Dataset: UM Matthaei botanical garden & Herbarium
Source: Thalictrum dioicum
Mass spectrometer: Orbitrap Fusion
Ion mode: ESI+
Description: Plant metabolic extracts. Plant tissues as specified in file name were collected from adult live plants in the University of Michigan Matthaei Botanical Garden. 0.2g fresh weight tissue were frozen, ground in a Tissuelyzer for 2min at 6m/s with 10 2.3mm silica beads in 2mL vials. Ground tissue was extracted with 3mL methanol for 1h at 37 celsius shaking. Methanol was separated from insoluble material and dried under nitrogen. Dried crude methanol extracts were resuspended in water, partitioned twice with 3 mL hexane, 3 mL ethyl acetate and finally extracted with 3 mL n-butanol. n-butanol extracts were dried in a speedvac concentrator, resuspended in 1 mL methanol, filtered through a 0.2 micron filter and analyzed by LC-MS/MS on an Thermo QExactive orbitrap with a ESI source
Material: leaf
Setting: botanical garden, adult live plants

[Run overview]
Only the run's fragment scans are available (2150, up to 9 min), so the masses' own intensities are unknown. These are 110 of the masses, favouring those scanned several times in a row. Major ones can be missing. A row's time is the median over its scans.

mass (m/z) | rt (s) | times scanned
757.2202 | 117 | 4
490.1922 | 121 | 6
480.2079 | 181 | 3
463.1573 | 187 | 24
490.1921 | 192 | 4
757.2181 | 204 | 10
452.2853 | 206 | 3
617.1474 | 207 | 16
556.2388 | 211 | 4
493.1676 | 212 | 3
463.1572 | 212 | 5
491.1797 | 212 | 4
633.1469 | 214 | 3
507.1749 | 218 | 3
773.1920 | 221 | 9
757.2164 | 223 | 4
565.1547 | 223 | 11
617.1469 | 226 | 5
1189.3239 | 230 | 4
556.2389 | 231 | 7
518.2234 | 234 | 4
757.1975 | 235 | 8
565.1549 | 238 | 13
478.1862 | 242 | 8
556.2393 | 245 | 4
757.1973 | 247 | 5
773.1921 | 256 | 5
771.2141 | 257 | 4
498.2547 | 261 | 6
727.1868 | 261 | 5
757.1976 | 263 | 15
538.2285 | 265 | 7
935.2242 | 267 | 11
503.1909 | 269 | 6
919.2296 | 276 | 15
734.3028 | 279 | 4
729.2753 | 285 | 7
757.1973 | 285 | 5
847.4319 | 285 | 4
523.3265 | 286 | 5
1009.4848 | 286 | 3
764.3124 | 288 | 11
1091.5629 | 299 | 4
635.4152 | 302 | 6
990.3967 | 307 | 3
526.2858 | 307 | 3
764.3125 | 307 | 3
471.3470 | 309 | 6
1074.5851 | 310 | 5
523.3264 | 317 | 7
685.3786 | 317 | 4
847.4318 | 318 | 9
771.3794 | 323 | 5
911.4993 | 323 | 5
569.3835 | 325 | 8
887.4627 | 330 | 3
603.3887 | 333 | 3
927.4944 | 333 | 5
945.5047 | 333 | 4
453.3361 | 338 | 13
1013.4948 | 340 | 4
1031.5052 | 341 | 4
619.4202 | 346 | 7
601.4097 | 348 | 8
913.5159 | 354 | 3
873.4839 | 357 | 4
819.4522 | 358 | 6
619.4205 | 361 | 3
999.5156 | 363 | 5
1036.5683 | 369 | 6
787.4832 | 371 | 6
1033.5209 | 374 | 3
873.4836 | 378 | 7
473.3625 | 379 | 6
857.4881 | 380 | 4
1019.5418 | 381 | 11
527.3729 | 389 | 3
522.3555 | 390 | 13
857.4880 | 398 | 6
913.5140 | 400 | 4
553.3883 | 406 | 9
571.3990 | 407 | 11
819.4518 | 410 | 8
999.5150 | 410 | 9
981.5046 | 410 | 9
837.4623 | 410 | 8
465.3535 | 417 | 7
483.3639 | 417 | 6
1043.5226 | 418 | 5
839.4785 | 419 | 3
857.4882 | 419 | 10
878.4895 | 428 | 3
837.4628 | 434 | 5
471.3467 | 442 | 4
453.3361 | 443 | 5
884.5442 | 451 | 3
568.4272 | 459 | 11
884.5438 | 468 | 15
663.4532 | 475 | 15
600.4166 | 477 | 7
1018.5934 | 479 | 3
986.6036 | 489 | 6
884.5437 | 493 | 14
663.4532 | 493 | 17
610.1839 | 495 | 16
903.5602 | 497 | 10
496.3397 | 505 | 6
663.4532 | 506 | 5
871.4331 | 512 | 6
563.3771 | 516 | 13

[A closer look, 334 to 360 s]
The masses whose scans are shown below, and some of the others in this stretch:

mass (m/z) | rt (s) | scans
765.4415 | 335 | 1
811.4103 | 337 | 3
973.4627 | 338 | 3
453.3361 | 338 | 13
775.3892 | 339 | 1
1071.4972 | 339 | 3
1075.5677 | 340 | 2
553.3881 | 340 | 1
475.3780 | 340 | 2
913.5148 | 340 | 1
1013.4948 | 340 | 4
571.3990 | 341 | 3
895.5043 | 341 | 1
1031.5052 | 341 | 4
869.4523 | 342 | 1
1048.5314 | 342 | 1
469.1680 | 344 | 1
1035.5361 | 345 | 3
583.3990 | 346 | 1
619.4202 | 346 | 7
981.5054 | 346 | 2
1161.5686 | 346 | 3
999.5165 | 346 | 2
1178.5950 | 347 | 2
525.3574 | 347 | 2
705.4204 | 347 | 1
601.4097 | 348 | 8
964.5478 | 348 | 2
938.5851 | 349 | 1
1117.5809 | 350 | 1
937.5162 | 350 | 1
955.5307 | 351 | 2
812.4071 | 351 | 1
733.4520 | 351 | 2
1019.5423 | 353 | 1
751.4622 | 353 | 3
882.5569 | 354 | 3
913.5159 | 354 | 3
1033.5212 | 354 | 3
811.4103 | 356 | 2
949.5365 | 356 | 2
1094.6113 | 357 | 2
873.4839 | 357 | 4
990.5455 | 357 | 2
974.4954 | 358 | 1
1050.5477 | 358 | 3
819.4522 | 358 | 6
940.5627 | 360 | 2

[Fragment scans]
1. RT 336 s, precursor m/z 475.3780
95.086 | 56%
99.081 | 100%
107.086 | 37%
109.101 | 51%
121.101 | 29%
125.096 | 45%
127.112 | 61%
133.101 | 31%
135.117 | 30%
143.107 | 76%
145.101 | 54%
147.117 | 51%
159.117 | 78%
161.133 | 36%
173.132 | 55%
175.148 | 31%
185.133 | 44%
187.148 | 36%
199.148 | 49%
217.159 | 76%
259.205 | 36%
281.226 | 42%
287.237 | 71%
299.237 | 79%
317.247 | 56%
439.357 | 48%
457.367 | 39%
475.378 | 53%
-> Ion formula C30H51O4+; adduct and structure open.
Peak formulas, by exact mass:
  95.086 C7H11+
  99.081 C6H11O+
  107.086 C8H11+
  109.101 C8H13+
  125.096 C8H13O+
  127.112 C8H15O+
  143.107 C8H15O2+
  185.133 C14H17+
  199.148 C15H19+
  217.159 C15H21O+
  259.205 C18H27O+
  287.237 C20H31O+ loss of C10H20O3
  299.237 C21H31O+ loss of C9H20O3
  317.247 C21H33O2+ loss of C9H18O2
  439.357 C30H47O2+ loss of 2 H2O
  457.367 C30H49O3+ loss of H2O
  475.378 C30H51O4+ precursor

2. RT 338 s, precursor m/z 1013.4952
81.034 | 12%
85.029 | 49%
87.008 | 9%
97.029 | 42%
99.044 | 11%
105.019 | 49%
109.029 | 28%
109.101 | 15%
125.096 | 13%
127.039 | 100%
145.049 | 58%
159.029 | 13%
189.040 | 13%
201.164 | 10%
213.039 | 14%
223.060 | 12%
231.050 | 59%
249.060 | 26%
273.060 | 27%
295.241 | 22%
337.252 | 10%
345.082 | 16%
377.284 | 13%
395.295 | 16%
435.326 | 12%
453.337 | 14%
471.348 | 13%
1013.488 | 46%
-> C50H77O21+; most likely C50H76O21 as [M+H]+. No structure assigned.
Peak formulas, by exact mass:
  81.034 C5H5O+
  85.029 C4H5O2+
  87.008 C3H3O3+
  97.029 C5H5O2+
  99.044 C5H7O2+
  105.019 C3H5O4+
  109.029 C6H5O2+
  109.101 C8H13+
  125.096 C8H13O+
  159.029 C6H7O5+
  189.040 C7H9O6+
  213.039 C9H9O6+
  223.060 C11H11O5+
  231.050 C9H11O7+
  249.060 C9H13O8+
  273.060 C11H13O8+
  295.241 C22H31+
  337.252 C24H33O+
  345.082 C14H17O10+
  377.284 C27H37O+
  395.295 C27H39O2+
  435.326 C30H43O2+
  453.337 C30H45O3+
  471.348 C30H47O4+
  1013.488 C50H77O21+ precursor

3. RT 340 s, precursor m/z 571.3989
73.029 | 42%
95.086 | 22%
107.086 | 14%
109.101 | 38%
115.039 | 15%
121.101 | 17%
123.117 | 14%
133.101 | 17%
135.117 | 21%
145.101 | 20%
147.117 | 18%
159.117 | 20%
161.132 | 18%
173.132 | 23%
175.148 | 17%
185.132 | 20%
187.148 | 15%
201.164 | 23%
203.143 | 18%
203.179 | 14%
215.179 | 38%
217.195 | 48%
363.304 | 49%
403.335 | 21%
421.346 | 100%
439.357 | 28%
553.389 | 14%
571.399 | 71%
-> Ion formula C35H55O6+; adduct and structure open.
Peak formulas, by exact mass:
  73.029 C3H5O2+
  95.086 C7H11+
  107.086 C8H11+
  109.101 C8H13+
  115.039 C5H7O3+
  123.117 C9H15+
  185.132 C14H17+
  203.143 C14H19O+
  203.179 C15H23+
  215.179 C16H23+
  217.195 C16H25+
  363.304 C27H39+
  403.335 C30H43+ loss of C5H12O6
  421.346 C30H45O+ loss of C5H10O5
  439.357 C30H47O2+ loss of C5H8O4
  553.389 C35H53O5+ loss of H2O
  571.399 C35H55O6+ precursor

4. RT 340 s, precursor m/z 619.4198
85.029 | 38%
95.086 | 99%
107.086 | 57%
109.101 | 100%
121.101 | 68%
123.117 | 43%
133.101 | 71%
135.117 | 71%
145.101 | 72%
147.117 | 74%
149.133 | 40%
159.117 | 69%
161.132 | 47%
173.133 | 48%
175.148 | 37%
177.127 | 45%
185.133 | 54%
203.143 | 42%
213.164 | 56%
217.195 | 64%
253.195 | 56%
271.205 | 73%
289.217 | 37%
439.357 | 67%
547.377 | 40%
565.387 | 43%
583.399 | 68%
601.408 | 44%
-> Ion formula C36H59O8+; adduct and structure open.
Peak formulas, by exact mass:
  85.029 C4H5O2+
  95.086 C7H11+
  107.086 C8H11+
  109.101 C8H13+
  123.117 C9H15+
  149.133 C11H17+
  177.127 C12H17O+
  185.133 C14H17+
  203.143 C14H19O+
  213.164 C16H21+
  217.195 C16H25+
  253.195 C19H25+
  271.205 C19H27O+
  289.217 C19H29O2+
  439.357 C30H47O2+ loss of C6H12O6
  547.377 C36H51O4+
  565.387 C36H53O5+ loss of 3 H2O
  583.399 C36H55O6+ loss of 2 H2O

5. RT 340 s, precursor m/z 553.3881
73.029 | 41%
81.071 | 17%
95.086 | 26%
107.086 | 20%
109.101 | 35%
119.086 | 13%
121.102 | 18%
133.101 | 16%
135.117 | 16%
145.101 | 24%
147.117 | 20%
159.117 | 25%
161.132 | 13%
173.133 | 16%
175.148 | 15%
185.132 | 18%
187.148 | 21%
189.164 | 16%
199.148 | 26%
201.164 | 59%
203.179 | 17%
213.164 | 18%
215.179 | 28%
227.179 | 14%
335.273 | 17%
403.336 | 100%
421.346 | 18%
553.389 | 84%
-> Ion formula C35H53O5+; adduct and structure open.
Peak formulas, by exact mass:
  73.029 C3H5O2+
  81.071 C6H9+
  95.086 C7H11+
  107.086 C8H11+
  109.101 C8H13+
  119.086 C9H11+
  185.132 C14H17+
  189.164 C14H21+
  199.148 C15H19+
  203.179 C15H23+
  213.164 C16H21+
  215.179 C16H23+
  227.179 C17H23+
  335.273 C25H35+
  403.336 C30H43+ loss of C5H10O5
  421.346 C30H45O+ loss of C5H8O4
  553.389 C35H53O5+ precursor

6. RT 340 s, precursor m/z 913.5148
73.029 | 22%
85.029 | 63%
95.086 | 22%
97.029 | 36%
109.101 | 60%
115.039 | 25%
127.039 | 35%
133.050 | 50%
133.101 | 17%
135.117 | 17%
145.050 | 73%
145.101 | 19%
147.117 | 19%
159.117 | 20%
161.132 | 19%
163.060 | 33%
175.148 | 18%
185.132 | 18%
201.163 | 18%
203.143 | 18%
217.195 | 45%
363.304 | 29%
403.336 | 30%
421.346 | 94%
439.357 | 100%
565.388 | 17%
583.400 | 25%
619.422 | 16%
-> Ion formula C47H77O17+; adduct and structure open.
Peak formulas, by exact mass:
  73.029 C3H5O2+
  85.029 C4H5O2+
  95.086 C7H11+
  97.029 C5H5O2+
  109.101 C8H13+
  115.039 C5H7O3+
  133.050 C5H9O4+
  163.060 C6H11O5+
  185.132 C14H17+
  203.143 C14H19O+
  217.195 C16H25+
  363.304 C27H39+
  403.336 C30H43+
  421.346 C30H45O+
  439.357 C30H47O2+
  565.388 C36H53O5+
  583.400 C36H55O6+
  619.422 C36H59O8+

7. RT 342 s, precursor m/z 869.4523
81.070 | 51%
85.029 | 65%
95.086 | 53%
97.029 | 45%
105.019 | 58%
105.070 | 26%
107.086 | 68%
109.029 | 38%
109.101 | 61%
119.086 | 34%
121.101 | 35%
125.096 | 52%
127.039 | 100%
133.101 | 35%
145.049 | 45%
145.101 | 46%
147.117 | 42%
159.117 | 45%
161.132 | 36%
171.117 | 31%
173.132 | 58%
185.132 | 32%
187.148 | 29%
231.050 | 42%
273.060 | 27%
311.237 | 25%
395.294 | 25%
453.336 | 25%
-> Ion formula probably C44H69O17+.
Peak formulas, by exact mass:
  81.070 C6H9+
  85.029 C4H5O2+
  95.086 C7H11+
  97.029 C5H5O2+
  105.019 C3H5O4+
  105.070 C8H9+
  107.086 C8H11+
  109.029 C6H5O2+
  109.101 C8H13+
  119.086 C9H11+
  125.096 C8H13O+
  171.117 C13H15+
  185.132 C14H17+
  231.050 C9H11O7+
  273.060 C11H13O8+
  311.237 C22H31O+
  395.294 C27H39O2+
  453.336 C30H45O3+

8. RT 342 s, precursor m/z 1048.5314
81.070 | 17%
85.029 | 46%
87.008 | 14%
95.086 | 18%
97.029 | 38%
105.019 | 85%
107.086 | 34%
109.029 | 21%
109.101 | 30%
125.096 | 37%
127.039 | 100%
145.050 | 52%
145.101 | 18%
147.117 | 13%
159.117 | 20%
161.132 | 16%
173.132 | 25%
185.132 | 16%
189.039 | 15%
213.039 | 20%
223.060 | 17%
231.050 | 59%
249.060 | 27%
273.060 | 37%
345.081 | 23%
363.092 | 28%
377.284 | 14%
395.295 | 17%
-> C50H82NO22+; most likely C50H78O22 as [M+NH4]+. No structure assigned.
Peak formulas, by exact mass:
  81.070 C6H9+
  85.029 C4H5O2+
  87.008 C3H3O3+
  95.086 C7H11+
  97.029 C5H5O2+
  105.019 C3H5O4+
  107.086 C8H11+
  109.029 C6H5O2+
  109.101 C8H13+
  125.096 C8H13O+
  185.132 C14H17+
  189.039 C7H9O6+
  213.039 C9H9O6+
  223.060 C11H11O5+
  231.050 C9H11O7+
  249.060 C9H13O8+
  273.060 C11H13O8+
  345.081 C14H17O10+
  363.092 C14H19O11+
  377.284 C27H37O+
  395.295 C27H39O2+

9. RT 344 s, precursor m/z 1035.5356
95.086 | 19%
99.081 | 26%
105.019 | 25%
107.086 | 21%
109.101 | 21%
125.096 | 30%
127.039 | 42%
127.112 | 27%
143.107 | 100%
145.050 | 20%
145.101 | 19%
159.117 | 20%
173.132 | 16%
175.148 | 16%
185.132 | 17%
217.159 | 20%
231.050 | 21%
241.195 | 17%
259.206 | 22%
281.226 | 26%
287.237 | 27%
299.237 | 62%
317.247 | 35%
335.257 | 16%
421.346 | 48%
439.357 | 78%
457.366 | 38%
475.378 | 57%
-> Ion formula C50H83O22+; adduct and structure open.
Peak formulas, by exact mass:
  95.086 C7H11+
  99.081 C6H11O+
  105.019 C3H5O4+
  107.086 C8H11+
  109.101 C8H13+
  125.096 C8H13O+
  127.112 C8H15O+
  143.107 C8H15O2+
  185.132 C14H17+
  217.159 C15H21O+
  231.050 C9H11O7+
  241.195 C18H25+
  259.206 C18H27O+
  281.226 C21H29+
  287.237 C20H31O+
  299.237 C21H31O+
  317.247 C21H33O2+
  335.257 C21H35O3+
  421.346 C30H45O+
  439.357 C30H47O2+
  457.366 C30H49O3+
  475.378 C30H51O4+

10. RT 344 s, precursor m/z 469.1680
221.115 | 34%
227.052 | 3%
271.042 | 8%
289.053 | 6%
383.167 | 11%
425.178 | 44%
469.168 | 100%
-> C20H30NaO11+; most likely C20H30O11 as [M+Na]+. No structure assigned.
Peak formulas, by exact mass:
  221.115 C11H18NaO3+
  227.052 C8H12NaO6+
  271.042 C9H12NaO8+ loss of C11H18O3
  289.053 C9H14NaO9+ loss of C11H16O2
  383.167 C17H28NaO8+ loss of C3H2O3
  425.178 C19H30NaO9+ loss of CO2
  469.168 C20H30NaO11+ precursor

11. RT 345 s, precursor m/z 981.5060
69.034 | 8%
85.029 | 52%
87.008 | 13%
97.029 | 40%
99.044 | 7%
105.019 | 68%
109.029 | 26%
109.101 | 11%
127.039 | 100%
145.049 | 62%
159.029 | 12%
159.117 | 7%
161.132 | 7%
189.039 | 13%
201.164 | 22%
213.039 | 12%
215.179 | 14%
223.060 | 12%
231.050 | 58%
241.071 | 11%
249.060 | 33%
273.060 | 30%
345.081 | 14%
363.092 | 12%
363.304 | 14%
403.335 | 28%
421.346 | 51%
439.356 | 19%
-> Ion formula probably C50H77O19+.
Peak formulas, by exact mass:
  69.034 C4H5O+
  85.029 C4H5O2+
  87.008 C3H3O3+
  97.029 C5H5O2+
  99.044 C5H7O2+
  105.019 C3H5O4+
  109.029 C6H5O2+
  109.101 C8H13+
  159.029 C6H7O5+
  189.039 C7H9O6+
  213.039 C9H9O6+
  215.179 C16H23+
  223.060 C11H11O5+
  231.050 C9H11O7+
  241.071 C11H13O6+
  249.060 C9H13O8+
  273.060 C11H13O8+
  345.081 C14H17O10+
  363.092 C14H19O11+
  363.304 C27H39+
  403.335 C30H43+
  421.346 C30H45O+
  439.356 C30H47O2+

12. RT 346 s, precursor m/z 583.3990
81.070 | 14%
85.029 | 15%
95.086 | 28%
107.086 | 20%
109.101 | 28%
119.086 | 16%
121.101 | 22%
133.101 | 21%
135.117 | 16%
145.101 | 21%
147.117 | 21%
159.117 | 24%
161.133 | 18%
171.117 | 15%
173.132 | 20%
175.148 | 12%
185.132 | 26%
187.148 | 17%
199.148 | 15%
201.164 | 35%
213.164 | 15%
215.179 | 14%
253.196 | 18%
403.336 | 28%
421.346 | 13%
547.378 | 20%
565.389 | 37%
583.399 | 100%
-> Ion formula C36H55O6+; adduct and structure open.
Peak formulas, by exact mass:
  81.070 C6H9+
  85.029 C4H5O2+
  95.086 C7H11+
  107.086 C8H11+
  109.101 C8H13+
  119.086 C9H11+
  171.117 C13H15+
  185.132 C14H17+
  199.148 C15H19+
  213.164 C16H21+
  215.179 C16H23+
  253.196 C19H25+
  403.336 C30H43+ loss of C6H12O6
  421.346 C30H45O+ loss of C6H10O5
  547.378 C36H51O4+ loss of 2 H2O
  565.389 C36H53O5+ loss of H2O
  583.399 C36H55O6+ precursor

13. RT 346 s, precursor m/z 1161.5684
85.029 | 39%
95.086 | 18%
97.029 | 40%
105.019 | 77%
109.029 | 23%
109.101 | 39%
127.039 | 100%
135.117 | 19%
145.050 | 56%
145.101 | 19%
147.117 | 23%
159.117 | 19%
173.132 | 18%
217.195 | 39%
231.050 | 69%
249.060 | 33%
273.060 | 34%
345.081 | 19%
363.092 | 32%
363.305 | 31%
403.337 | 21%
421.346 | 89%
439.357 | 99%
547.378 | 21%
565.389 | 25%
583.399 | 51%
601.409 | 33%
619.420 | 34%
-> C56H89O25+; most likely C56H88O25 as [M+H]+. No structure assigned. Class: Prenol lipids.
Peak formulas, by exact mass:
  85.029 C4H5O2+
  95.086 C7H11+
  97.029 C5H5O2+
  105.019 C3H5O4+
  109.029 C6H5O2+
  109.101 C8H13+
  217.195 C16H25+
  231.050 C9H11O7+
  249.060 C9H13O8+
  273.060 C11H13O8+
  345.081 C14H17O10+
  363.092 C14H19O11+
  363.305 C27H39+
  403.337 C30H43+
  421.346 C30H45O+
  439.357 C30H47O2+

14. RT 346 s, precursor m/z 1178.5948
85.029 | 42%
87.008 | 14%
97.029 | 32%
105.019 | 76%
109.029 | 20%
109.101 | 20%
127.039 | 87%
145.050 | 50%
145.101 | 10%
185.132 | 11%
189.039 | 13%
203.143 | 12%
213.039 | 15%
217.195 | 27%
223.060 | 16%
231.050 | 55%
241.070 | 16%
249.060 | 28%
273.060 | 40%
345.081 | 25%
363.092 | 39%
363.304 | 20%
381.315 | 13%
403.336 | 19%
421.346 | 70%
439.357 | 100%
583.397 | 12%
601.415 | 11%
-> Elutes with scan 13, and together they fit one molecule, C56H88O25, as [M+H]+ there and [M+NH4]+ here. That would make the ion C56H92NO25+.
Peak formulas, by exact mass:
  85.029 C4H5O2+
  87.008 C3H3O3+
  97.029 C5H5O2+
  105.019 C3H5O4+
  109.029 C6H5O2+
  109.101 C8H13+
  185.132 C14H17+
  189.039 C7H9O6+
  203.143 C14H19O+
  213.039 C9H9O6+
  217.195 C16H25+
  223.060 C11H11O5+
  231.050 C9H11O7+
  241.070 C11H13O6+
  249.060 C9H13O8+
  273.060 C11H13O8+
  345.081 C14H17O10+
  363.092 C14H19O11+
  363.304 C27H39+
  381.315 C27H41O+
  403.336 C30H43+
  421.346 C30H45O+
  439.357 C30H47O2+

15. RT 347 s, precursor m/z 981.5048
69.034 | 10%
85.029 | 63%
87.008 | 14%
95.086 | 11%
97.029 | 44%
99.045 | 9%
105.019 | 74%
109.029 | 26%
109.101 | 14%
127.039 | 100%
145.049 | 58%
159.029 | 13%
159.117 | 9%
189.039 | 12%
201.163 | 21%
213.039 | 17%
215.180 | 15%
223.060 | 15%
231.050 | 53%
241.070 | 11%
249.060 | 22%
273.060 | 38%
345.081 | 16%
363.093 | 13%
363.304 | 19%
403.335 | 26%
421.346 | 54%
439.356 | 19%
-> Ion formula probably C50H77O19+.
Peak formulas, by exact mass:
  69.034 C4H5O+
  85.029 C4H5O2+
  87.008 C3H3O3+
  95.086 C7H11+
  97.029 C5H5O2+
  99.045 C5H7O2+
  105.019 C3H5O4+
  109.029 C6H5O2+
  109.101 C8H13+
  159.029 C6H7O5+
  189.039 C7H9O6+
  213.039 C9H9O6+
  215.180 C16H23+
  223.060 C11H11O5+
  231.050 C9H11O7+
  241.070 C11H13O6+
  249.060 C9H13O8+
  273.060 C11H13O8+
  345.081 C14H17O10+
  363.093 C14H19O11+
  363.304 C27H39+
  403.335 C30H43+
  421.346 C30H45O+
  439.356 C30H47O2+

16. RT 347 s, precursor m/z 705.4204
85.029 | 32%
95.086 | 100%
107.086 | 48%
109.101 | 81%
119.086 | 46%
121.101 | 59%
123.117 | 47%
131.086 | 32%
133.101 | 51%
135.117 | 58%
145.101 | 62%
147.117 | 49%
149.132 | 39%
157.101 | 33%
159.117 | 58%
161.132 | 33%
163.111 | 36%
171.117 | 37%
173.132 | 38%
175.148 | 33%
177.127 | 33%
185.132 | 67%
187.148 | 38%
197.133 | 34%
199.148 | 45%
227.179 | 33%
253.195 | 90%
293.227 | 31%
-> Ion formula C39H61O11+; adduct and structure open.
Peak formulas, by exact mass:
  85.029 C4H5O2+
  95.086 C7H11+
  107.086 C8H11+
  109.101 C8H13+
  119.086 C9H11+
  123.117 C9H15+
  131.086 C10H11+
  149.132 C11H17+
  157.101 C12H13+
  163.111 C11H15O+
  171.117 C13H15+
  177.127 C12H17O+
  185.132 C14H17+
  197.133 C15H17+
  199.148 C15H19+
  227.179 C17H23+
  253.195 C19H25+
  293.227 C22H29+

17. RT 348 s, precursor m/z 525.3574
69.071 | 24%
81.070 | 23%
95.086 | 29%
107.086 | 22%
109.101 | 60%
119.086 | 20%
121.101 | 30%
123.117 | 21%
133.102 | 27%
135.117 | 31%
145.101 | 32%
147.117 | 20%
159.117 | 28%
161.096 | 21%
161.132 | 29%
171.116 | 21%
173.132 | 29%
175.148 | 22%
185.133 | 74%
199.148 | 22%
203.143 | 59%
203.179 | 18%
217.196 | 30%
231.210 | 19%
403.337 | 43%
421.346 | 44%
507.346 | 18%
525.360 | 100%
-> Ion formula C33H49O5+; adduct and structure open.
Peak formulas, by exact mass:
  69.071 C5H9+
  81.070 C6H9+
  95.086 C7H11+
  107.086 C8H11+
  109.101 C8H13+
  119.086 C9H11+
  123.117 C9H15+
  161.096 C11H13O+
  171.116 C13H15+
  185.133 C14H17+
  199.148 C15H19+
  203.143 C14H19O+
  203.179 C15H23+
  217.196 C16H25+
  231.210 C17H27+
  403.337 C30H43+ loss of C3H6O5
  421.346 C30H45O+ loss of C3H4O4
  507.346 C33H47O4+ loss of H2O
  525.360 C33H49O5+ precursor

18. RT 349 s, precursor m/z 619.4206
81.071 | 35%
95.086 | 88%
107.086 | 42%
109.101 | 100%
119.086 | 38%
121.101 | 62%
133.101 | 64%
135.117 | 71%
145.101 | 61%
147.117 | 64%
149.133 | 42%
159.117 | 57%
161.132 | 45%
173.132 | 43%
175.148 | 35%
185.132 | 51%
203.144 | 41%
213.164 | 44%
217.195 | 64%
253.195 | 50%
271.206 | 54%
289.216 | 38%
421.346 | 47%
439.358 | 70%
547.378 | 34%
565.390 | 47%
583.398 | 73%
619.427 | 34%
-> Ion formula C36H59O8+; adduct and structure open.
Peak formulas, by exact mass:
  81.071 C6H9+
  95.086 C7H11+
  107.086 C8H11+
  109.101 C8H13+
  119.086 C9H11+
  149.133 C11H17+
  185.132 C14H17+
  203.144 C14H19O+
  213.164 C16H21+
  217.195 C16H25+
  253.195 C19H25+
  271.206 C19H27O+
  289.216 C19H29O2+
  421.346 C30H45O+ loss of C6H14O7
  439.358 C30H47O2+ loss of C6H12O6
  547.378 C36H51O4+
  565.390 C36H53O5+ loss of 3 H2O
  583.398 C36H55O6+ loss of 2 H2O
  619.427 C36H59O8+ precursor

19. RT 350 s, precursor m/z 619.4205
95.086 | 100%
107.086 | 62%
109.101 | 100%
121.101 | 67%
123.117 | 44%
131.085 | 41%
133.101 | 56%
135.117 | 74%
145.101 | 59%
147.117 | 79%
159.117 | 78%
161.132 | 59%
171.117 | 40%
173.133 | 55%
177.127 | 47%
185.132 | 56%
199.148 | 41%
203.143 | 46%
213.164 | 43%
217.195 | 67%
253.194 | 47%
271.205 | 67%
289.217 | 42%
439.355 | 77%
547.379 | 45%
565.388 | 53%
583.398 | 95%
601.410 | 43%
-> Ion formula C36H59O8+; adduct and structure open.
Peak formulas, by exact mass:
  95.086 C7H11+
  107.086 C8H11+
  109.101 C8H13+
  123.117 C9H15+
  131.085 C10H11+
  171.117 C13H15+
  177.127 C12H17O+
  185.132 C14H17+
  199.148 C15H19+
  203.143 C14H19O+
  213.164 C16H21+
  217.195 C16H25+
  253.194 C19H25+
  271.205 C19H27O+
  289.217 C19H29O2+
  547.379 C36H51O4+
  565.388 C36H53O5+ loss of 3 H2O
  583.398 C36H55O6+ loss of 2 H2O
  601.410 C36H57O7+ loss of H2O

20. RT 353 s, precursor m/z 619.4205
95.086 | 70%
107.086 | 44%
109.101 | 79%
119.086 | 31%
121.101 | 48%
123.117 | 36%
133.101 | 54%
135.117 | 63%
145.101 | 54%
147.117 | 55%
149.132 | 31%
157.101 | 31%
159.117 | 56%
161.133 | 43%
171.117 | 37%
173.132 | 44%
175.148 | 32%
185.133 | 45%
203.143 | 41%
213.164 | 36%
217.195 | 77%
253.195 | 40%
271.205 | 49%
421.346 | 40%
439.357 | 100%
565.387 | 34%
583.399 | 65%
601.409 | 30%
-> Ion formula C36H59O8+; adduct and structure open.
Peak formulas, by exact mass:
  95.086 C7H11+
  107.086 C8H11+
  109.101 C8H13+
  119.086 C9H11+
  123.117 C9H15+
  149.132 C11H17+
  157.101 C12H13+
  171.117 C13H15+
  185.133 C14H17+
  203.143 C14H19O+
  213.164 C16H21+
  217.195 C16H25+
  253.195 C19H25+
  271.205 C19H27O+
  421.346 C30H45O+ loss of C6H14O7
  439.357 C30H47O2+ loss of C6H12O6
  565.387 C36H53O5+ loss of 3 H2O
  583.399 C36H55O6+ loss of 2 H2O
  601.409 C36H57O7+ loss of H2O

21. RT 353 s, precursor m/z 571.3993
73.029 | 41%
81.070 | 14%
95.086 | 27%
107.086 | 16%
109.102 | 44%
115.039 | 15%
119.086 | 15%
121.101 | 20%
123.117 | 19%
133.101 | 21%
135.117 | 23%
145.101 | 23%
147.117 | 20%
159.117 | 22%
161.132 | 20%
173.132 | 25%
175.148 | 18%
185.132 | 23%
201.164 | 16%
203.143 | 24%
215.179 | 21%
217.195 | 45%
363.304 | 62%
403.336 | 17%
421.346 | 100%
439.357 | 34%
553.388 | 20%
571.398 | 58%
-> Ion formula C35H55O6+; adduct and structure open.
Peak formulas, by exact mass:
  73.029 C3H5O2+
  81.070 C6H9+
  95.086 C7H11+
  107.086 C8H11+
  109.102 C8H13+
  115.039 C5H7O3+
  119.086 C9H11+
  123.117 C9H15+
  185.132 C14H17+
  203.143 C14H19O+
  215.179 C16H23+
  217.195 C16H25+
  363.304 C27H39+
  403.336 C30H43+ loss of C5H12O6
  421.346 C30H45O+ loss of C5H10O5
  439.357 C30H47O2+ loss of C5H8O4
  553.388 C35H53O5+ loss of H2O
  571.398 C35H55O6+ precursor

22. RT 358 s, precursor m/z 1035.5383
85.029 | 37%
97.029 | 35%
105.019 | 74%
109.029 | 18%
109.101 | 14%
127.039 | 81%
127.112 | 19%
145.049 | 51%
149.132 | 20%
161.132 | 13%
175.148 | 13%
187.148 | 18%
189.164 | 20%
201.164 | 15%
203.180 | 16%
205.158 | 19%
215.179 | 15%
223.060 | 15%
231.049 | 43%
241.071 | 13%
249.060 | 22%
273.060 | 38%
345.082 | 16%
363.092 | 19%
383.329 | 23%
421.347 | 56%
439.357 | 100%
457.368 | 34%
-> Ion formula C50H83O22+; adduct and structure open.
Peak formulas, by exact mass:
  85.029 C4H5O2+
  97.029 C5H5O2+
  105.019 C3H5O4+
  109.029 C6H5O2+
  109.101 C8H13+
  127.112 C8H15O+
  149.132 C11H17+
  189.164 C14H21+
  203.180 C15H23+
  205.158 C14H21O+
  215.179 C16H23+
  223.060 C11H11O5+
  231.049 C9H11O7+
  241.071 C11H13O6+
  249.060 C9H13O8+
  273.060 C11H13O8+
  345.082 C14H17O10+
  363.092 C14H19O11+
  421.347 C30H45O+
  439.357 C30H47O2+
  457.368 C30H49O3+

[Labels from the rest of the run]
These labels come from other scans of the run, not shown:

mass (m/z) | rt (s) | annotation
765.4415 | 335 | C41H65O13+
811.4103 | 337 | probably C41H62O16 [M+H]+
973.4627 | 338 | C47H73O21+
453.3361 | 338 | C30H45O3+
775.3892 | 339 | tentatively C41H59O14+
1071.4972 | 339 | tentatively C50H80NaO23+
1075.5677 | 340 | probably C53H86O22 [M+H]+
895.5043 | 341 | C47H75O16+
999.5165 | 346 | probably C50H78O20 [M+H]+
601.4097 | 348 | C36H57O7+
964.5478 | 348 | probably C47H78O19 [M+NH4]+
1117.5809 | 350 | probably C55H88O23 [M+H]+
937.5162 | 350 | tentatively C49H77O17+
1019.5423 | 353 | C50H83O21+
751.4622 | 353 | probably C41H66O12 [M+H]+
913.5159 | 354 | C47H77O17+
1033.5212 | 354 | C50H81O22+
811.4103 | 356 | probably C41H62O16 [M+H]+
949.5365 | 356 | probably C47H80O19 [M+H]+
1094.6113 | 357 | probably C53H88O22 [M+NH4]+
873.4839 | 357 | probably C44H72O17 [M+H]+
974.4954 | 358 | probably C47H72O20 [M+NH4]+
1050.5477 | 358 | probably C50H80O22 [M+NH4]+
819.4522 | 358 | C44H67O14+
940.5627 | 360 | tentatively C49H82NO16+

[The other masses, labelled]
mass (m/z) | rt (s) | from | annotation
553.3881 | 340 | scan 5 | C35H53O5+
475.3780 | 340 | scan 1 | C30H51O4+
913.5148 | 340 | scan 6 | C47H77O17+
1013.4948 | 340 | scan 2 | probably C50H76O21 [M+H]+
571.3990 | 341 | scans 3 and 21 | C35H55O6+
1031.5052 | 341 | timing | probably [M+H]+ of the molecule that gives 1048.5314 (C50H78O22)
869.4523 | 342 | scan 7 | tentatively C44H69O17+
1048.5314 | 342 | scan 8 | probably C50H78O22 [M+NH4]+
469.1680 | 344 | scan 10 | probably C20H30O11 [M+Na]+
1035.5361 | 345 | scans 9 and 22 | C50H83O22+
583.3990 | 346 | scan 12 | C36H55O6+
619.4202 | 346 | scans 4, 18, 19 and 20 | C36H59O8+
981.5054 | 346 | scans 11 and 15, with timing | probably [M+H-H2O]+ of the molecule that gives 999.5165 (C50H78O20)
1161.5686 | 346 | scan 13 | probably C56H88O25 [M+H]+
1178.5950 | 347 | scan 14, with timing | probably [M+NH4]+ of the molecule that gives 1161.5686 (C56H88O25)
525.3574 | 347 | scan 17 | C33H49O5+
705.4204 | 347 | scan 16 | C39H61O11+
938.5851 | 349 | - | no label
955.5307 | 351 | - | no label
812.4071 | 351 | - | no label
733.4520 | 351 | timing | probably [M+H-H2O]+ of the molecule that gives 751.4622 (C41H66O12)
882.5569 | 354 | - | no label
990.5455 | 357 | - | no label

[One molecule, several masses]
- At 342 s, 2 masses probably come from one molecule, C50H78O22: 1048.5314 [M+NH4]+ and 1031.5052 [M+H]+.
- At 346 s, 2 masses probably come from one molecule, C56H88O25: 1161.5686 [M+H]+ and 1178.5950 [M+NH4]+.
- At 346 s, 2 masses probably come from one molecule, C50H78O20: 999.5165 [M+H]+ and 981.5054 [M+H-H2O]+.
- At 353 s, 2 masses probably come from one molecule, C41H66O12: 751.4622 [M+H]+ and 733.4520 [M+H-H2O]+.